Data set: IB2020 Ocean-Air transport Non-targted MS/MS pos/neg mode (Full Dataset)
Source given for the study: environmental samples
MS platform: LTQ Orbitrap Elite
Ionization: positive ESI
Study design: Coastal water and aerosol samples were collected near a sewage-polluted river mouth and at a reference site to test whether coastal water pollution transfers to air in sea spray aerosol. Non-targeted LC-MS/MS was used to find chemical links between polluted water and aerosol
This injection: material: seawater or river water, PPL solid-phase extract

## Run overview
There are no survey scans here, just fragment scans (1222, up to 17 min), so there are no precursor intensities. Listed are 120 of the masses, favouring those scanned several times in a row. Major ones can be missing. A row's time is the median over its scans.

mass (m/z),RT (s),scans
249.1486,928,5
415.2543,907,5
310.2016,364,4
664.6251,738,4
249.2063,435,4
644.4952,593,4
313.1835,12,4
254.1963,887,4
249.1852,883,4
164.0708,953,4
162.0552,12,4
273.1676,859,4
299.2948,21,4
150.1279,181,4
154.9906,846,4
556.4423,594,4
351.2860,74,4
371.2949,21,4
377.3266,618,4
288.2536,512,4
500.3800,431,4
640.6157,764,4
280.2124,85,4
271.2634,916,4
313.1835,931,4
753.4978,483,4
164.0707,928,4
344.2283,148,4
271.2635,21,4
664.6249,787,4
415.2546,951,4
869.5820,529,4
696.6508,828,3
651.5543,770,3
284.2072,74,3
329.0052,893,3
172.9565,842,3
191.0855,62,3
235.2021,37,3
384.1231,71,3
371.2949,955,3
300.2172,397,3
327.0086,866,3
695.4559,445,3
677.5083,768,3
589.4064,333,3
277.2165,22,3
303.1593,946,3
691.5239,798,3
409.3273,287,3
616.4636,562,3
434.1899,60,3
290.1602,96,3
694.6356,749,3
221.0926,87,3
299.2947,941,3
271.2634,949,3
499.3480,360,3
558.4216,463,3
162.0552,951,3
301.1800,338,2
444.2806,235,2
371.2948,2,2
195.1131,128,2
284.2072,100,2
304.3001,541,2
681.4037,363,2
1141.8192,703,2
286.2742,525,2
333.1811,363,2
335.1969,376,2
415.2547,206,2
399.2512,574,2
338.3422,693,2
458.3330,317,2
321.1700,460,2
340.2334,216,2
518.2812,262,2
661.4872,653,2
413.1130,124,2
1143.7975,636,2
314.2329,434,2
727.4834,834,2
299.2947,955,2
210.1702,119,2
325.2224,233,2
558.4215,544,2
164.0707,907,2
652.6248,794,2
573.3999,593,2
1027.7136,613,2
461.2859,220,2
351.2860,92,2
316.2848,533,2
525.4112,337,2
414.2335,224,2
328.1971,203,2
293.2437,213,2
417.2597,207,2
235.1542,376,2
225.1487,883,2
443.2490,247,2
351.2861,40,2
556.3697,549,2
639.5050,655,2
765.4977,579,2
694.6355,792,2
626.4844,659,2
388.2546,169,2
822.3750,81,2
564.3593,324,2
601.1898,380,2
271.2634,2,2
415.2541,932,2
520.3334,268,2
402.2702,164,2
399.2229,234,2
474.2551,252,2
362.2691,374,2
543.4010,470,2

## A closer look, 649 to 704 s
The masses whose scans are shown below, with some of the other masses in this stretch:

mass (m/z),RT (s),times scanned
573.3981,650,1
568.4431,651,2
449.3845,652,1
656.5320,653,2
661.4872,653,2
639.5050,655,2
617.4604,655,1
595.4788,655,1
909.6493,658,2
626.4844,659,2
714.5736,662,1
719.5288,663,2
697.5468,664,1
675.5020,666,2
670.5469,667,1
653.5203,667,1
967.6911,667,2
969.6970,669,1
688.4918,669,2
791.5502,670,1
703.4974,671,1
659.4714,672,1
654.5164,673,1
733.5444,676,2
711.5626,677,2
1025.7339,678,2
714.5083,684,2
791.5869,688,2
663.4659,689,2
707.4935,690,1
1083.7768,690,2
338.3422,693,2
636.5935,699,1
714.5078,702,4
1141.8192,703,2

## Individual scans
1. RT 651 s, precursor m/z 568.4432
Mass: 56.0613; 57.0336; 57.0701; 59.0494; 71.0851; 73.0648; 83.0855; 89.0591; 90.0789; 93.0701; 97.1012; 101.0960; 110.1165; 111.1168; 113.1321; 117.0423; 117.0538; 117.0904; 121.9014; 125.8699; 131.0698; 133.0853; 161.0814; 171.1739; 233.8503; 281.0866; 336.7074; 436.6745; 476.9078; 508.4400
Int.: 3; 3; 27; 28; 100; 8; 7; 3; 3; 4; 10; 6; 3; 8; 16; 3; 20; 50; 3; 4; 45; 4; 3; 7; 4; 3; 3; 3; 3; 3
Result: Likely formula C29H58O9 ([M+NH4]+, ion C29H62NO9+). Class: Organooxygen compounds.
Peak formulas, by exact mass: 171.1739 = C11H23O+; 131.0698 = C6H11O3+; 117.0904 = C6H13O2+; 117.0538 = C5H9O3+; 113.1321 = C8H17+; 111.1168 = C8H15+; 101.0960 = C6H13O+; 97.1012 = C7H13+; 83.0855 = C6H11+; 73.0648 = C4H9O+; 71.0851 = C5H11+; 59.0494 = C3H7O+; 57.0701 = C4H9+

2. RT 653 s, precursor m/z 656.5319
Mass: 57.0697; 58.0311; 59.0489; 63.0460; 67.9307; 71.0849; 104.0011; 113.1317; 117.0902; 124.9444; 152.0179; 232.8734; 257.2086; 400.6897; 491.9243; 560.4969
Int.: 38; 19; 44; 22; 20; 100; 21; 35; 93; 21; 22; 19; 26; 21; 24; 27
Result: Tentative composition C34H74NO10+.
Peak formulas, by exact mass: 152.0179 = C3H6NO6+; 117.0902 = C6H13O2+; 113.1317 = C8H17+; 71.0849 = C5H11+; 59.0489 = C3H7O+; 57.0697 = C4H9+

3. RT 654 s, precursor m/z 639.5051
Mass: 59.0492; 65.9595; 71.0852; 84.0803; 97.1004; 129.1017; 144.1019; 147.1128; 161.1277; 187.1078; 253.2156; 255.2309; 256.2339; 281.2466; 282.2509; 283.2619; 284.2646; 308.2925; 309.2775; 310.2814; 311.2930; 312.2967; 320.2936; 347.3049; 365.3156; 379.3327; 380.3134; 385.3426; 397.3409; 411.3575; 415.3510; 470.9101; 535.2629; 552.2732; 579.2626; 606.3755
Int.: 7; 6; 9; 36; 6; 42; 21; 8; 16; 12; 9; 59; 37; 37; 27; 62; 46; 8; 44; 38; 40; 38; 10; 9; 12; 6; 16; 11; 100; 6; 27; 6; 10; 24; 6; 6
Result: Low-mass fragments fit 161.1277 C7H17N2O2+, 147.1128 C6H15N2O2+, 144.1019 C7H14NO2+, 129.1017 C6H13N2O+, 97.1004 C7H13+, 84.0803 C5H10N+, 71.0852 C5H11+, 59.0492 C3H7O+.

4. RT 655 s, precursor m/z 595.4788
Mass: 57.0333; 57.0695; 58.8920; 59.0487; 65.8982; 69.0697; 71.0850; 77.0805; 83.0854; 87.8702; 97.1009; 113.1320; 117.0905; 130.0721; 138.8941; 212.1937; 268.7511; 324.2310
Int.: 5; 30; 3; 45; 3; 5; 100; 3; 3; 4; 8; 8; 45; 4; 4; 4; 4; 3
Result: Likely formula C32H66O9 ([M+H]+, ion C32H67O9+). Class: Organooxygen compounds.
Peak formulas, by exact mass: 117.0905 = C6H13O2+; 113.1320 = C8H17+; 97.1009 = C7H13+; 71.0850 = C5H11+; 69.0697 = C5H9+; 59.0487 = C3H7O+; 57.0695 = C4H9+; 57.0333 = C3H5O+
Chance of each structure for C32H66O9 [M+H]+: CCCCCCCCOCC(C)OCC(C)OCC(C)OCC(C)OCC(C)OCC(C)OCC(C)OCC(C)O (in silico) 10%; other 90%

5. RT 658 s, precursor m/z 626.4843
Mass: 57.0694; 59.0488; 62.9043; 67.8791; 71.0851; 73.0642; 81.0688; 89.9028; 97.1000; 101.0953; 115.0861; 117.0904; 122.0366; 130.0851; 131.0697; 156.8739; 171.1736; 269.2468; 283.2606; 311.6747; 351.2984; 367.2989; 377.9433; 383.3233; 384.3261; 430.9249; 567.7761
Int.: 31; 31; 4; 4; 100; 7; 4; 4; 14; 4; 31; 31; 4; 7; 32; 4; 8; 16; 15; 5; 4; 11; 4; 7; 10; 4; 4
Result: Likely formula C32H64O10 ([M+NH4]+, ion C32H68NO10+).
Peak formulas, by exact mass: 269.2468 = C17H33O2+; 171.1736 = C11H23O+; 131.0697 = C6H11O3+; 117.0904 = C6H13O2+; 101.0953 = C6H13O+; 97.1000 = C7H13+; 81.0688 = C6H9+; 73.0642 = C4H9O+; 71.0851 = C5H11+; 59.0488 = C3H7O+; 57.0694 = C4H9+

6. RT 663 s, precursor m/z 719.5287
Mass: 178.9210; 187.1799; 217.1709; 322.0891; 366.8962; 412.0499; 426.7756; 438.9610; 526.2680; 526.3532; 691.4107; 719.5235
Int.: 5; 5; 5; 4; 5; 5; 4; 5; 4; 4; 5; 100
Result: Tentative composition C37H76NaO11+. This ion alone may not settle the call.

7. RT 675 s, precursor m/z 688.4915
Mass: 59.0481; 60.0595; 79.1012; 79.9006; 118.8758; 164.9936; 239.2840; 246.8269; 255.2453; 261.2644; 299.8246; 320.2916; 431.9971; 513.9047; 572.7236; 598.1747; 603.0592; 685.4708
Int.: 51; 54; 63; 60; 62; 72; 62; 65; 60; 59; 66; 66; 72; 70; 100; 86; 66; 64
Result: Tentative composition C37H71NO8P+.

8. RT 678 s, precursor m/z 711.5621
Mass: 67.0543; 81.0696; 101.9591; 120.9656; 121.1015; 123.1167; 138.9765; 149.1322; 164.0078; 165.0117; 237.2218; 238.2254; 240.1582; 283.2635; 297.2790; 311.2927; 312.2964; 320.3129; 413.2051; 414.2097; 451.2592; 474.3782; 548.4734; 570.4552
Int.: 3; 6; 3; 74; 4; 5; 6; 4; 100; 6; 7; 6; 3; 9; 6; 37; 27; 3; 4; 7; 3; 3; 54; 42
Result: Tentative composition C38H79O11+. This ion alone may not settle the call. Much of the strong signal is not assigned to this ion.

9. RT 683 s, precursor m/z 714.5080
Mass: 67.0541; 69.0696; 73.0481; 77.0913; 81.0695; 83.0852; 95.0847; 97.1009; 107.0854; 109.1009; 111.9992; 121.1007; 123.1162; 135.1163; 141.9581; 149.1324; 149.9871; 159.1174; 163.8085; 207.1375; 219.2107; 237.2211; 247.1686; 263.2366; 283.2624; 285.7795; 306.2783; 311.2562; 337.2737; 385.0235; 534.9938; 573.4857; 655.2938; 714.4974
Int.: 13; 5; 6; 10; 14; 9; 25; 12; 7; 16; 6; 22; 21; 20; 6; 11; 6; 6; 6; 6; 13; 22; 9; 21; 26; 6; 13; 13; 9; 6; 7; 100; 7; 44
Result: PE 34:3, C39H72NO8P, [M+H]+; phosphatidylethanolamine by its class-specific fragments.
Peak formulas, by exact mass: 714.4974 = C39H73NO8P+ (precursor); 573.4857 = C37H65O4+; 337.2737 = C21H37O3+; 311.2562 = C19H35O3+; 306.2783 = C20H36NO+; 283.2624 = C18H35O2+; 263.2366 = C18H31O+; 247.1686 = C16H23O2+; 237.2211 = C16H29O+; 219.2107 = C16H27+; 207.1375 = C13H19O2+; 149.1324 = C11H17+; 135.1163 = C10H15+; 123.1162 = C9H15+; 121.1007 = C9H13+; 109.1009 = C8H13+; 107.0854 = C8H11+; 97.1009 = C7H13+; 95.0847 = C7H11+; 83.0852 = C6H11+; 81.0695 = C6H9+; 69.0696 = C5H9+; 67.0541 = C5H7+

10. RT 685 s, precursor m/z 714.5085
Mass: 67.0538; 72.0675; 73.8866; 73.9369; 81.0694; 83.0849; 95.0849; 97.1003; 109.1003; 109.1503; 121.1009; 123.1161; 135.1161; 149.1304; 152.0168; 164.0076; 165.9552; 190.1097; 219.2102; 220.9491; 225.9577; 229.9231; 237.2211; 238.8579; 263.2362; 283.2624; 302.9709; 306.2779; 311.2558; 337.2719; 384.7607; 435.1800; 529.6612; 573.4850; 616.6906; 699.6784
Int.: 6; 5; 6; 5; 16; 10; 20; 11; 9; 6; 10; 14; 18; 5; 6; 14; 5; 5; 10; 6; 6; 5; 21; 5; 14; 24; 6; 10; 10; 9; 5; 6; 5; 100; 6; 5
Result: Level 3: PE 34:3 | C39H72NO8P | [M+H]+.
Peak formulas, by exact mass: 573.4850 = C37H65O4+; 337.2719 = C21H37O3+; 306.2779 = C20H36NO+; 283.2624 = C18H35O2+; 263.2362 = C18H31O+; 237.2211 = C16H29O+; 219.2102 = C16H27+; 135.1161 = C10H15+; 123.1161 = C9H15+; 121.1009 = C9H13+; 109.1003 = C8H13+; 97.1003 = C7H13+; 95.0849 = C7H11+; 83.0849 = C6H11+; 81.0694 = C6H9+; 67.0538 = C5H7+

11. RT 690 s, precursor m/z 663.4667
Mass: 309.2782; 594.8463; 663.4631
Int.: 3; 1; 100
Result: [M+Na]+ of C33H68O11; a weak lead is C13-Alcohol-10-ethoxylate, CCCCCCCCCCCCCOCCOCCOCCOCCOCCOCCOCCOCCOCCOCCO or something close to it. This ion alone may not settle the call.
Peak formulas, by exact mass: 663.4631 = C33H68NaO11+ (precursor); 309.2782 = C20H37O2+

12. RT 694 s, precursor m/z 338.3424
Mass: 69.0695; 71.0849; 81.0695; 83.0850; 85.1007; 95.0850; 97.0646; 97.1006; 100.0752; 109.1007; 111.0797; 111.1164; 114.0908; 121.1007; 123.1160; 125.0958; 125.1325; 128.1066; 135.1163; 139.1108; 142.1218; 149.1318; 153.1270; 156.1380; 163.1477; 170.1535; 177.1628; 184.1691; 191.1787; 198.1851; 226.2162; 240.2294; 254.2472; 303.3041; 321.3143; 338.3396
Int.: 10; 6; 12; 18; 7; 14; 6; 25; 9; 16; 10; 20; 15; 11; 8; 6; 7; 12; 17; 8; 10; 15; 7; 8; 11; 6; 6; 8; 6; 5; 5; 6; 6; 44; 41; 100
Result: FA 22:1 amide, C22H43NO, [M+H]+ (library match).
Peak formulas, by exact mass: 338.3396 = C22H44NO+ (precursor); 321.3143 = C22H41O+; 303.3041 = C22H39+; 254.2472 = C16H32NO+; 226.2162 = C14H28NO+; 198.1851 = C12H24NO+; 184.1691 = C11H22NO+; 177.1628 = C13H21+; 170.1535 = C10H20NO+; 163.1477 = C12H19+; 156.1380 = C9H18NO+; 153.1270 = C10H17O+; 149.1318 = C11H17+; 142.1218 = C8H16NO+; 139.1108 = C9H15O+; 135.1163 = C10H15+; 128.1066 = C7H14NO+; 125.1325 = C9H17+; 125.0958 = C8H13O+; 123.1160 = C9H15+; 121.1007 = C9H13+; 114.0908 = C6H12NO+; 111.1164 = C8H15+; 111.0797 = C7H11O+; 109.1007 = C8H13+; 100.0752 = C5H10NO+; 97.1006 = C7H13+; 97.0646 = C6H9O+; 95.0850 = C7H11+; 85.1007 = C6H13+; 83.0850 = C6H11+; 81.0695 = C6H9+

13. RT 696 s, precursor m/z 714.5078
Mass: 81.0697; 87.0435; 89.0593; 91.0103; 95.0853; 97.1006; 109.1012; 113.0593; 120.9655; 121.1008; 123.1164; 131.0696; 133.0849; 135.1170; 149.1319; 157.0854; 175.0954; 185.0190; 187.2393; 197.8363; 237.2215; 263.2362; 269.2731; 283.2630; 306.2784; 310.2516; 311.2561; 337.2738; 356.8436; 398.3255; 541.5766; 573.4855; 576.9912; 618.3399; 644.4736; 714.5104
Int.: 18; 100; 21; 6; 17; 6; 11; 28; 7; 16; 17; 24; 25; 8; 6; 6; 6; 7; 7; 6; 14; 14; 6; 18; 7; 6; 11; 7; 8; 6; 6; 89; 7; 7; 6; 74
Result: Level 3: PE 34:3 | C39H72NO8P | [M+H]+.
Peak formulas, by exact mass: 714.5104 = C39H73NO8P+ (precursor); 573.4855 = C37H65O4+; 398.3255 = C23H44NO4+; 311.2561 = C19H35O3+; 310.2516 = C22H32N+; 306.2784 = C20H36NO+; 283.2630 = C18H35O2+; 263.2362 = C18H31O+; 175.0954 = C8H15O4+; 157.0854 = C8H13O3+; 149.1319 = C11H17+; 135.1170 = C10H15+; 131.0696 = C6H11O3+; 123.1164 = C9H15+; 121.1008 = C9H13+; 113.0593 = C6H9O2+; 109.1012 = C8H13+; 97.1006 = C7H13+; 95.0853 = C7H11+; 87.0435 = C4H7O2+; 81.0697 = C6H9+

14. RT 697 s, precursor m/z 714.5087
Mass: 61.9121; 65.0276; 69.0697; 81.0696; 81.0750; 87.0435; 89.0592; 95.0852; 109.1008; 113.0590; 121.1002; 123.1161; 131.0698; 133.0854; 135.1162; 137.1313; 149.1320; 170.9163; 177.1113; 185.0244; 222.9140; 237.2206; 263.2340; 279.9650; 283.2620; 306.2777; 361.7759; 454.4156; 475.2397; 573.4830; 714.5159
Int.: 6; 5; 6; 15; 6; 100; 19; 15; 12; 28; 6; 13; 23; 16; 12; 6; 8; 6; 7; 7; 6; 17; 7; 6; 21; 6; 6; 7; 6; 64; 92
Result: Fragments are those of a phosphatidylethanolamine. Mass fits PE 34:3, C39H72NO8P, as [M+H]+.
Peak formulas, by exact mass: 306.2777 = C20H36NO+; 283.2620 = C18H35O2+; 237.2206 = C16H29O+; 149.1320 = C11H17+; 137.1313 = C10H17+; 135.1162 = C10H15+; 131.0698 = C6H11O3+; 123.1161 = C9H15+; 121.1002 = C9H13+; 113.0590 = C6H9O2+; 109.1008 = C8H13+; 95.0852 = C7H11+; 87.0435 = C4H7O2+; 81.0696 = C6H9+; 69.0697 = C5H9+

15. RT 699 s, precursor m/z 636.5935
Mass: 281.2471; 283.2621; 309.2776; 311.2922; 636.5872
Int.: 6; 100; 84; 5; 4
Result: Tentative composition C40H78NO4+.
Peak formulas, by exact mass: 636.5872 = C40H78NO4+ (precursor); 311.2922 = C20H39O2+; 309.2776 = C20H37O2+; 283.2621 = C18H35O2+; 281.2471 = C18H33O2+

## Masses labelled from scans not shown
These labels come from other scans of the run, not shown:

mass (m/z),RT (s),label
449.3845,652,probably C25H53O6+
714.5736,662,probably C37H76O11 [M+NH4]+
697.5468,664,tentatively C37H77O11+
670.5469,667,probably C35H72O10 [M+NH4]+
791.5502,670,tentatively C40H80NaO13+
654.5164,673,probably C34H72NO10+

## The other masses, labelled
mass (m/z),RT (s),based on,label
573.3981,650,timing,probably [M+Na]+ of the molecule that gives 568.4431 (C29H58O9)
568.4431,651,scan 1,probably C29H58O9 [M+NH4]+
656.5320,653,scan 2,tentatively C34H74NO10+
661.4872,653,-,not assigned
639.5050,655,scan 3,not assigned
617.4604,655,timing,probably [M+Na]+ of the molecule that gives 595.4788 (C32H66O9)
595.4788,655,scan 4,probably C32H66O9 [M+H]+
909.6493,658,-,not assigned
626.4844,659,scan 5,probably C32H64O10 [M+NH4]+
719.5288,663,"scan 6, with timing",probably [M+Na]+ of the molecule that gives 714.5736 (C37H76O11)
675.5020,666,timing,probably [M+Na]+ of the molecule that gives 670.5469 (C35H72O10)
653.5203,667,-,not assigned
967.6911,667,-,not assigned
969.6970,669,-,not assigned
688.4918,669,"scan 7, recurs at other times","tentatively C37H71NO8P+ (perhaps background, or a peak's tail)"
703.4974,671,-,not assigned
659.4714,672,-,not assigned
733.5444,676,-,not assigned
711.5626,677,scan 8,tentatively C38H79O11+ (the spectrum may be mixed)
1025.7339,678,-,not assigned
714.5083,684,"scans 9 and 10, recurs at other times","PE 34:3, C39H72NO8P [M+H]+ (perhaps background, or a peak's tail)"
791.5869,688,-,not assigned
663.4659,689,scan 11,"tentatively C13-Alcohol-10-ethoxylate or an isomer, C33H68O11 [M+Na]+, usually a lab contaminant"
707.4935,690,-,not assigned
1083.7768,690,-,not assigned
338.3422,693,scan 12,"putatively FA 22:1 amide, C22H43NO [M+H]+, usually a lab contaminant"
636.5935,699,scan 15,tentatively C40H78NO4+
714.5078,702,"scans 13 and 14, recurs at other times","PE 34:3, C39H72NO8P [M+H]+ (perhaps background, or a peak's tail)"
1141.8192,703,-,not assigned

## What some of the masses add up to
- At 651 s, 2 masses probably come from one molecule, C29H58O9: 568.4431 [M+NH4]+ and 573.3981 [M+Na]+.
- At 655 s, 2 masses probably come from one molecule, C32H66O9: 595.4788 [M+H]+ and 617.4604 [M+Na]+.
- At 662 s, 2 masses probably come from one molecule, C37H76O11: 714.5736 [M+NH4]+ and 719.5288 [M+Na]+.
- At 667 s, 2 masses probably come from one molecule, C35H72O10: 670.5469 [M+NH4]+ and 675.5020 [M+Na]+.